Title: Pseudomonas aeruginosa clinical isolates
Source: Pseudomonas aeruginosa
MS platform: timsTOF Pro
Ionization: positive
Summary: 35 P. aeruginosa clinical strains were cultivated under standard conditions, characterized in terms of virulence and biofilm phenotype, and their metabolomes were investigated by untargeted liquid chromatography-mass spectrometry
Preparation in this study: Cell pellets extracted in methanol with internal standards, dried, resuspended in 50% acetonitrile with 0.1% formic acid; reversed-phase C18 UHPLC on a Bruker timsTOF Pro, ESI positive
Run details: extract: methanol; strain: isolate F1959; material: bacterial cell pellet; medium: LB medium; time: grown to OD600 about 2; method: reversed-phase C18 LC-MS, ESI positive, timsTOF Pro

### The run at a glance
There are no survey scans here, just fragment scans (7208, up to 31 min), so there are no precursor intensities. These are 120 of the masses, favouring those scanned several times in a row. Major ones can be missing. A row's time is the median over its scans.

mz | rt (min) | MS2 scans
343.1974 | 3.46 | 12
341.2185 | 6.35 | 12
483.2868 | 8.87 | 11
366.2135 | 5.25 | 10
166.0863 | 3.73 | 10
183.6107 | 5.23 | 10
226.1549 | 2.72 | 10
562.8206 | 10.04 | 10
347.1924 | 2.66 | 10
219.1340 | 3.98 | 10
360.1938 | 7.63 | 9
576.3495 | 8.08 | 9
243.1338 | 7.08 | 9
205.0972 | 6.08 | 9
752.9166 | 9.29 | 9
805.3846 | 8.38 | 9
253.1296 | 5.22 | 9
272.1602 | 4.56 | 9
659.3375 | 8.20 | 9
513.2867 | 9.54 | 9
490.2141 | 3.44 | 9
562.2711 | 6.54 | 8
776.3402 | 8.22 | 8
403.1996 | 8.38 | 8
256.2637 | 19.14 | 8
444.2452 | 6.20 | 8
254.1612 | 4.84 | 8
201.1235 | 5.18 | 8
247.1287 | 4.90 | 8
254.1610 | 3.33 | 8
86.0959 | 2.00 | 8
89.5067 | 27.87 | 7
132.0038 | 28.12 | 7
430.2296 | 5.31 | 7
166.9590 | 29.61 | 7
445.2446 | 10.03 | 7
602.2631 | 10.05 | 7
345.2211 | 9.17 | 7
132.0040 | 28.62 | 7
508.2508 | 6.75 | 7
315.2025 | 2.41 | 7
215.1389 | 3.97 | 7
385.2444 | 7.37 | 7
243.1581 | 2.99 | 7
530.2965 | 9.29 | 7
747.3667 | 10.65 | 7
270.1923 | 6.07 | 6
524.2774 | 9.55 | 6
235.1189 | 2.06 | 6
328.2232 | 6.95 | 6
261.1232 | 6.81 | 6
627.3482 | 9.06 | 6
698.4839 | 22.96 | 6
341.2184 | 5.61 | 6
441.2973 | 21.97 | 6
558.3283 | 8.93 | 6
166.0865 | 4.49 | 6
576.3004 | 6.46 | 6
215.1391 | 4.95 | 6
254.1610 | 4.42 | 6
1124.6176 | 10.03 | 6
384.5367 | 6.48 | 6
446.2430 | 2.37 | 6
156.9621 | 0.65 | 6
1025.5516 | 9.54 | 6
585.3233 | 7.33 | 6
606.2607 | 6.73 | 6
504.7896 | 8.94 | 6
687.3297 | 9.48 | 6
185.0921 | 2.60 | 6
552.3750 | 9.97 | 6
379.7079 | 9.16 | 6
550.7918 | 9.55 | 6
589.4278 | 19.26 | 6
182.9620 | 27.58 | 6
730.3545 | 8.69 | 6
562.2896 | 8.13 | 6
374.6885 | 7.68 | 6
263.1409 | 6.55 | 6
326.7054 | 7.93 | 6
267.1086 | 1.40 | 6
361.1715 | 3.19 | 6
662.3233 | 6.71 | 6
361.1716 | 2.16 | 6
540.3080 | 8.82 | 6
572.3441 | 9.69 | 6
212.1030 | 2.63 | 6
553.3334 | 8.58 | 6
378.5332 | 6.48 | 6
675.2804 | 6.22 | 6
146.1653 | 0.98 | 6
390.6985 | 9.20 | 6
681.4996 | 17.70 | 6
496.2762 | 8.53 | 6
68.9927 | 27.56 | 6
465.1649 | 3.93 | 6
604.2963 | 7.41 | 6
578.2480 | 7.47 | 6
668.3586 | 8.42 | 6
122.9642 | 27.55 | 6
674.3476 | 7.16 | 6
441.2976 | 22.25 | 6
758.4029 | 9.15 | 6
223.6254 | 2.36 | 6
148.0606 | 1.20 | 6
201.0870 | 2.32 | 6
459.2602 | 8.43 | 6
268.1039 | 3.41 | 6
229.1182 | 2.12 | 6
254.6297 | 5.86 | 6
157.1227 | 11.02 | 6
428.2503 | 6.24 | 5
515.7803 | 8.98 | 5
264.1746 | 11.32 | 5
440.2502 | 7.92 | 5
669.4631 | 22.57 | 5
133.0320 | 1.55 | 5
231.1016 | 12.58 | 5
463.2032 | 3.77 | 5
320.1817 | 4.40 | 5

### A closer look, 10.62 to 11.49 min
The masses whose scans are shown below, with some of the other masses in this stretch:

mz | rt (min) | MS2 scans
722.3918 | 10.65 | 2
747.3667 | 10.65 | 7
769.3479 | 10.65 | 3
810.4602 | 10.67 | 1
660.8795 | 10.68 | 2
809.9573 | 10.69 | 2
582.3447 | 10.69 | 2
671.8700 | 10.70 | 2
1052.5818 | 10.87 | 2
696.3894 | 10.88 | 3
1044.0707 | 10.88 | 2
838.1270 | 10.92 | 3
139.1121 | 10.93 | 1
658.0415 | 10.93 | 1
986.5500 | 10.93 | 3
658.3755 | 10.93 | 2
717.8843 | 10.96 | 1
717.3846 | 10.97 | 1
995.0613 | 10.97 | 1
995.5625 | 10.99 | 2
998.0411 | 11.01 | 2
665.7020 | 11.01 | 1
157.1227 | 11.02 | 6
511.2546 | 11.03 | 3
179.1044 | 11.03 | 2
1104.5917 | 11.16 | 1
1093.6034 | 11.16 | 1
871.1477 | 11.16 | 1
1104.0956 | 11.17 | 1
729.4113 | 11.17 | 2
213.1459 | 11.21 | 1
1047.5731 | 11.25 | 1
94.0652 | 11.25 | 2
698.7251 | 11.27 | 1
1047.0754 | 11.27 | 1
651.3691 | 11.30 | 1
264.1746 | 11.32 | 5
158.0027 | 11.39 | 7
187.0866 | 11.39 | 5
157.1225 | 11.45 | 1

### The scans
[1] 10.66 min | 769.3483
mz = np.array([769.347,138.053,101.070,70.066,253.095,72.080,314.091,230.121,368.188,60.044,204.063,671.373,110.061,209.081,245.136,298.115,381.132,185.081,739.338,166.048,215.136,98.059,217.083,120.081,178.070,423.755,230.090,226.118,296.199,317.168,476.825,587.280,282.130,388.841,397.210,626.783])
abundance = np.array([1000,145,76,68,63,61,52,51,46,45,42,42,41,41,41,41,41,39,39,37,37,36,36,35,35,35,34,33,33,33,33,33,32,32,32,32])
Precursor loses CH2O to 739.338, H3PO4 to 671.373. By mass alone: 120.081 C8H10N+, 110.061 C6H8NO+, 101.070 C4H9N2O+, 60.044 C2H6NO+. No confident formula. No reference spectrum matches.

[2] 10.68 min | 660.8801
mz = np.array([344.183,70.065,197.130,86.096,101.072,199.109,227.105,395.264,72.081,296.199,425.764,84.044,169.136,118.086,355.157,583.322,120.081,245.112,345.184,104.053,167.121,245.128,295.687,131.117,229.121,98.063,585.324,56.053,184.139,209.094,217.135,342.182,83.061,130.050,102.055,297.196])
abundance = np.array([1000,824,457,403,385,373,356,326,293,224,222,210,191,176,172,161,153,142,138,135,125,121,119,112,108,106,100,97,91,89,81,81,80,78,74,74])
By mass alone: 130.050 C5H8NO3+, 120.081 C8H10N+, 118.086 C5H12NO2+, 102.055 C4H8NO2+, 84.044 C4H6NO+, 83.061 C4H7N2+, 72.081 C4H10N+, 70.065 C4H8N+. No confident formula. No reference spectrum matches.

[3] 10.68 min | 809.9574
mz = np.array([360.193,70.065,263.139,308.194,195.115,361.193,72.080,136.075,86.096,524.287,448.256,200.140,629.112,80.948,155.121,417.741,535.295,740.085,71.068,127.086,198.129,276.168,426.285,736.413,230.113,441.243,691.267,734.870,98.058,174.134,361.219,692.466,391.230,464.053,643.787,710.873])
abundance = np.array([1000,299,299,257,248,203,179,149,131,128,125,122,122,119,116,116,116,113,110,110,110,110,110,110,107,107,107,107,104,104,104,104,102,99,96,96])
By mass alone: 174.134 C6H16N5O+, 86.096 C5H12N+, 70.065 C4H8N+. No confident formula. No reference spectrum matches.

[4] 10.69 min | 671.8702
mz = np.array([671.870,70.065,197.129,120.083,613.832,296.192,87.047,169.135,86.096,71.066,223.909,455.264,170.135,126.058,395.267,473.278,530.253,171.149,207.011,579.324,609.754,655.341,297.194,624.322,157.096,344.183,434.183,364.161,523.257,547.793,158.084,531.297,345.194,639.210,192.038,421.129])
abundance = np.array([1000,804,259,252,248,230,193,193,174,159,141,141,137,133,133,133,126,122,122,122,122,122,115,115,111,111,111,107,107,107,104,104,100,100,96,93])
By mass alone: 86.096 C5H12N+, 70.065 C4H8N+. No confident formula. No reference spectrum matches.

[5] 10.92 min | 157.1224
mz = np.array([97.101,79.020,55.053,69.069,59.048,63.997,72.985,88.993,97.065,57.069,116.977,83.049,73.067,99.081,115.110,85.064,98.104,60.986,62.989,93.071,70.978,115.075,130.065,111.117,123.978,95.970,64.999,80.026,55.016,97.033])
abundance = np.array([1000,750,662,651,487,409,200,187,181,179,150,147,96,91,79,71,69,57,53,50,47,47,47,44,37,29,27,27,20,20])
Composition C9H17O2+; not identified further. Another ion of the same compound would help confirm this.
Peak assignments:
  57.069 C4H9+
  59.048 C3H7O+ loss of C6H10O
  69.069 C5H9+ loss of C4H8O2
  83.049 C5H7O+ loss of C4H10O
  97.065 C6H9O+ loss of C3H8O
  97.101 C7H13+ loss of C2H4O2
  99.081 C6H11O+ loss of C3H6O
  111.117 C8H15+ loss of CH2O2
  115.075 C6H11O2+ loss of C3H6

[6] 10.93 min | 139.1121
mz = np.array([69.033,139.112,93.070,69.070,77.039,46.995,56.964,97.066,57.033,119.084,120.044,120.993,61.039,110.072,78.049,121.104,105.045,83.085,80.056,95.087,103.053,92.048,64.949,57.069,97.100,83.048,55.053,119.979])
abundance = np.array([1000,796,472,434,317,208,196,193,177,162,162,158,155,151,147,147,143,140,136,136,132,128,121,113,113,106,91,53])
Ion C9H15O+, likely [M+H]+ of C9H14O; structure open.
Candidates for C9H14O [M+H]+, with the chance of each:
  Isophorone, CC1=CC(=O)CC(C)(C)C1, p=0.34
  5-ethyl-3-methylcyclohex-2-en-1-one, CCC1CC(=O)C=C(C)C1, p=0.09
  none of these, p=0.57
Peak assignments:
  55.053 C4H7+ loss of C5H8O
  57.033 C3H5O+ loss of C6H10
  69.033 C4H5O+ loss of C5H10
  69.070 C5H9+ loss of C4H6O
  77.039 C6H5+
  83.085 C6H11+ loss of C3H4O
  93.070 C7H9+ loss of C2H6O
  139.112 precursor

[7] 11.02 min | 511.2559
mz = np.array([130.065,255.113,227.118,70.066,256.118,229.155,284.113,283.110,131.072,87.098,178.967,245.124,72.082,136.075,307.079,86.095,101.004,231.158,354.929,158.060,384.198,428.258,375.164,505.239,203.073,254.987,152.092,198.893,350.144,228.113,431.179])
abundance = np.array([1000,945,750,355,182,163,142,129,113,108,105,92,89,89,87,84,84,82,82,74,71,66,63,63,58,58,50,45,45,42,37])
Ion C27H35N4O6+, likely [M+H]+ of C27H34N4O6; structure open.
Peak assignments:
  70.066 C4H8N+
  72.082 C4H10N+
  130.065 C9H8N+
  131.072 C9H9N+•
  136.075 C8H10NO+
  152.092 C5H14NO4+
  158.060 C10H8NO+
  227.118 C14H15N2O+
  228.113 C13H14N3O+
  229.155 C11H21N2O3+
  245.124 C9H17N4O4+
  255.113 C15H15N2O2+
  284.113 C13H18NO6+
  384.198 C26H26NO2+

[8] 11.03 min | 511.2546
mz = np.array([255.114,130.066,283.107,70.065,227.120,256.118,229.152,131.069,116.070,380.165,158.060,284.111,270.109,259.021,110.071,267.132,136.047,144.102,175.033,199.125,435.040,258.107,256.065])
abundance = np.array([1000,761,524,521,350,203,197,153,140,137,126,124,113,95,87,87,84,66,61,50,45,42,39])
Ion C27H35N4O6+, likely [M+H]+ of C27H34N4O6; structure open.
Peak assignments:
  70.065 C4H8N+
  110.071 C5H8N3+
  116.070 C5H10NO2+
  144.102 C7H14NO2+
  158.060 C10H8NO+
  255.114 C15H15N2O2+
  270.109 C11H16N3O5+
  283.107 C16H15N2O3+
  380.165 C26H22NO2+

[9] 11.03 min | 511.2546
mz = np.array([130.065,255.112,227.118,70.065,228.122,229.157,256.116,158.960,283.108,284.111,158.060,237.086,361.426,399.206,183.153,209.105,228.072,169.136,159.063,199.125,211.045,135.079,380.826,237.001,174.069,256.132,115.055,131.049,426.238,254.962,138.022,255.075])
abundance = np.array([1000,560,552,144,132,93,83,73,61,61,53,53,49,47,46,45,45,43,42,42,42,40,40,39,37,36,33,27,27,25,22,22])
Ion C27H35N4O6+, likely [M+H]+ of C27H34N4O6; structure open.
Peak assignments:
  70.065 C4H8N+
  130.065 C9H8N+
  158.060 C10H8NO+
  211.045 C7H7N4O4+
  227.118 C14H15N2O+
  237.086 C11H13N2O4+
  255.112 C15H15N2O2+
  283.108 C16H15N2O3+
  399.206 C26H27N2O2+

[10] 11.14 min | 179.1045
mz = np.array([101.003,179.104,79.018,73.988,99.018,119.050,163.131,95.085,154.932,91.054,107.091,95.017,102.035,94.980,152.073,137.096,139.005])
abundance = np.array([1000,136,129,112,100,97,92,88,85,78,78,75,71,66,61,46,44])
Composition C9H16NaO2+; not identified further. Another ion of the same compound would help confirm this. Some main peaks are unassigned, so the spectrum may be mixed.

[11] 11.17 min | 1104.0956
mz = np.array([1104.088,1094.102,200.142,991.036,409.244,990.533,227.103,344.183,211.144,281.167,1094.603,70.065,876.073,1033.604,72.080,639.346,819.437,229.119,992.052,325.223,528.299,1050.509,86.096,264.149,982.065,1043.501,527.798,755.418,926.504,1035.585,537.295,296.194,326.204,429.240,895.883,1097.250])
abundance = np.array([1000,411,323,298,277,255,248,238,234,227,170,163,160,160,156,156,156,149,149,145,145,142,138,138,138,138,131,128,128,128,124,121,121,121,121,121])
By mass alone: 86.096 C5H12N+, 72.080 C4H10N+, 70.065 C4H8N+. No confident formula. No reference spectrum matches.

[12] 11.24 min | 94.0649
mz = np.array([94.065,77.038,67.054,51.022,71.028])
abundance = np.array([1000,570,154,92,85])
Composition C6H8N+; not identified further.
Peak assignments:
  67.054 C5H7+ loss of HCN
  77.038 C6H5+ loss of NH3
  94.065 precursor

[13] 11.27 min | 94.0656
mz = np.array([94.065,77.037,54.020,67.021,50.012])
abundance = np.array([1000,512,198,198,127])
Composition C6H8N+; not identified further. This scan alone may not settle the call.

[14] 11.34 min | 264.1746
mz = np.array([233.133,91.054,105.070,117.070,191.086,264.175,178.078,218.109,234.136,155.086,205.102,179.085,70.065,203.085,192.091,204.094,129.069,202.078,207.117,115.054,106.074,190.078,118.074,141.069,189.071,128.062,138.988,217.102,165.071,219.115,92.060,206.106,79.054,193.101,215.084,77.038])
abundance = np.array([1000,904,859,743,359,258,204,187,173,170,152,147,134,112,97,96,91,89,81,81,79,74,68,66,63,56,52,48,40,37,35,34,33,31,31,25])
Level 2: Nortriptyline | C19H21N | [M+H]+ | CNCCC=C1c2ccccc2CCc2ccccc21.
Peak assignments:
  70.065 C4H8N+
  77.038 C6H5+ phenyl
  79.054 C6H7+
  91.054 C7H7+ benzyl/tropylium
  105.070 C8H9+
  115.054 C9H7+
  117.070 C9H9+
  129.069 C10H9+
  141.069 C11H9+
  155.086 C12H11+
  165.071 C13H9+ loss of C6H13N
  178.078 C14H10+•
  179.085 C14H11+ loss of C5H11N
  191.086 C15H11+ loss of C4H11N
  193.101 C15H13+ loss of C4H9N
  205.102 C16H13+ (piece *C=C1c2ccccc2CCc2ccccc21)
  207.117 C16H15+ (piece *C=C1c2ccccc2CCc2ccccc21)
  218.109 C17H14+•
  233.133 C18H17+ loss of CH5N
  264.175 precursor

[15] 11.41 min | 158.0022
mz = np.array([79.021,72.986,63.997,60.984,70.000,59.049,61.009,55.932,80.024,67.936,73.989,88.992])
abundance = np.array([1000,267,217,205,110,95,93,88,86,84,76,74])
Reads as inorganic or metal-containing ion. This scan alone may not settle the call.

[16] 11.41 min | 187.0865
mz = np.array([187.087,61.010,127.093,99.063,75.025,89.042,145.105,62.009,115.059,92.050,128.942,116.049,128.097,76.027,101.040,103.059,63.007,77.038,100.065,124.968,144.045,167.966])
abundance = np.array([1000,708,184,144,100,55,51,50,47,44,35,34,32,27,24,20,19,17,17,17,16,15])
Best ion formula, uncertain: C11H11N2O+. Some main peaks are unassigned, so the spectrum may be mixed.

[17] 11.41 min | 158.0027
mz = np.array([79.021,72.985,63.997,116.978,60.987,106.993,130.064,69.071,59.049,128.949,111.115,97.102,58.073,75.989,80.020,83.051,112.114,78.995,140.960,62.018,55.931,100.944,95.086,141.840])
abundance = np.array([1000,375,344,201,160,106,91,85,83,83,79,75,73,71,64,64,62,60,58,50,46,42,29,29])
Reads as inorganic or metal-containing ion. This scan alone may not settle the call.

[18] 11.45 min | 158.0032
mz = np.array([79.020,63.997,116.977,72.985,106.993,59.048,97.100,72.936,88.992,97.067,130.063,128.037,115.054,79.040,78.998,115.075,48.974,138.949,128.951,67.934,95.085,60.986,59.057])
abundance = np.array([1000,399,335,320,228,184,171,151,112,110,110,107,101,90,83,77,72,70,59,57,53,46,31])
Reads as inorganic or metal-containing ion. This scan alone may not settle the call.

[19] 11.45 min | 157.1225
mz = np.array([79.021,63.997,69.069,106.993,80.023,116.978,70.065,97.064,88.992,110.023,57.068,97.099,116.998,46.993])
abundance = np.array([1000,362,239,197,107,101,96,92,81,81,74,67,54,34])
Best ion formula, uncertain: C9H17O2+. Some main peaks are unassigned, so the spectrum may be mixed.

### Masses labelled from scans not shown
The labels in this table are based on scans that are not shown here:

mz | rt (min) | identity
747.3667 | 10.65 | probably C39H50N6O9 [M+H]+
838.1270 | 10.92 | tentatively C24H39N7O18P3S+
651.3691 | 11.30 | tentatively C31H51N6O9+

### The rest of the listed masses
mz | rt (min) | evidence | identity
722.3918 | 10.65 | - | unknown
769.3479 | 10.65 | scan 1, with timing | probably [M+Na]+ of the molecule that gives 747.3667 (C39H50N6O9)
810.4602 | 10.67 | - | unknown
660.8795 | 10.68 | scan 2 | unknown
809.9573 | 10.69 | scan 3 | unknown
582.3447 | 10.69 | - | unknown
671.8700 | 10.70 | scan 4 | unknown
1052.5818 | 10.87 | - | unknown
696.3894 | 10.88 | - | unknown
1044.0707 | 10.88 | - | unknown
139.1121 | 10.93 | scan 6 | probably C9H14O [M+H]+
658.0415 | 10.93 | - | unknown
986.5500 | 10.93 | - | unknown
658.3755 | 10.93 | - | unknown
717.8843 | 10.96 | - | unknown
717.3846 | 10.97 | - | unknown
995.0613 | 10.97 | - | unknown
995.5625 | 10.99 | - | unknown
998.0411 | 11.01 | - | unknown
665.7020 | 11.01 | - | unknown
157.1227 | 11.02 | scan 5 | probably C9H17O2+
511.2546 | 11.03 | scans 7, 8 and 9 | probably C27H34N4O6 [M+H]+
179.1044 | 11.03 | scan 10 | probably C9H16NaO2+ (the spectrum may be mixed)
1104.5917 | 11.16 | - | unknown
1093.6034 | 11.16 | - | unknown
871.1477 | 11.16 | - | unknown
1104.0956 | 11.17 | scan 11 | unknown
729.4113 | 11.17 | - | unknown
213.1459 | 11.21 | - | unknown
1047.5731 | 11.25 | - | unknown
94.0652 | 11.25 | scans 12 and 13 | C6H8N+
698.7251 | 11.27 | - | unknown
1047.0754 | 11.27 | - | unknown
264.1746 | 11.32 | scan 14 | putatively Nortriptyline, C19H21N [M+H]+
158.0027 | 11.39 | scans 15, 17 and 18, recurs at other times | probably an inorganic or metal-containing ion (perhaps background, or a peak's tail)
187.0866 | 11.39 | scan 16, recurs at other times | tentatively C11H11N2O+ (the spectrum may be mixed) (perhaps background, or a peak's tail)
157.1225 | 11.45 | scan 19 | tentatively C9H17O2+ (the spectrum may be mixed)

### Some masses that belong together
- At 10.65 min, 2 masses probably come from one molecule, C39H50N6O9: 747.3667 [M+H]+ and 769.3479 [M+Na]+.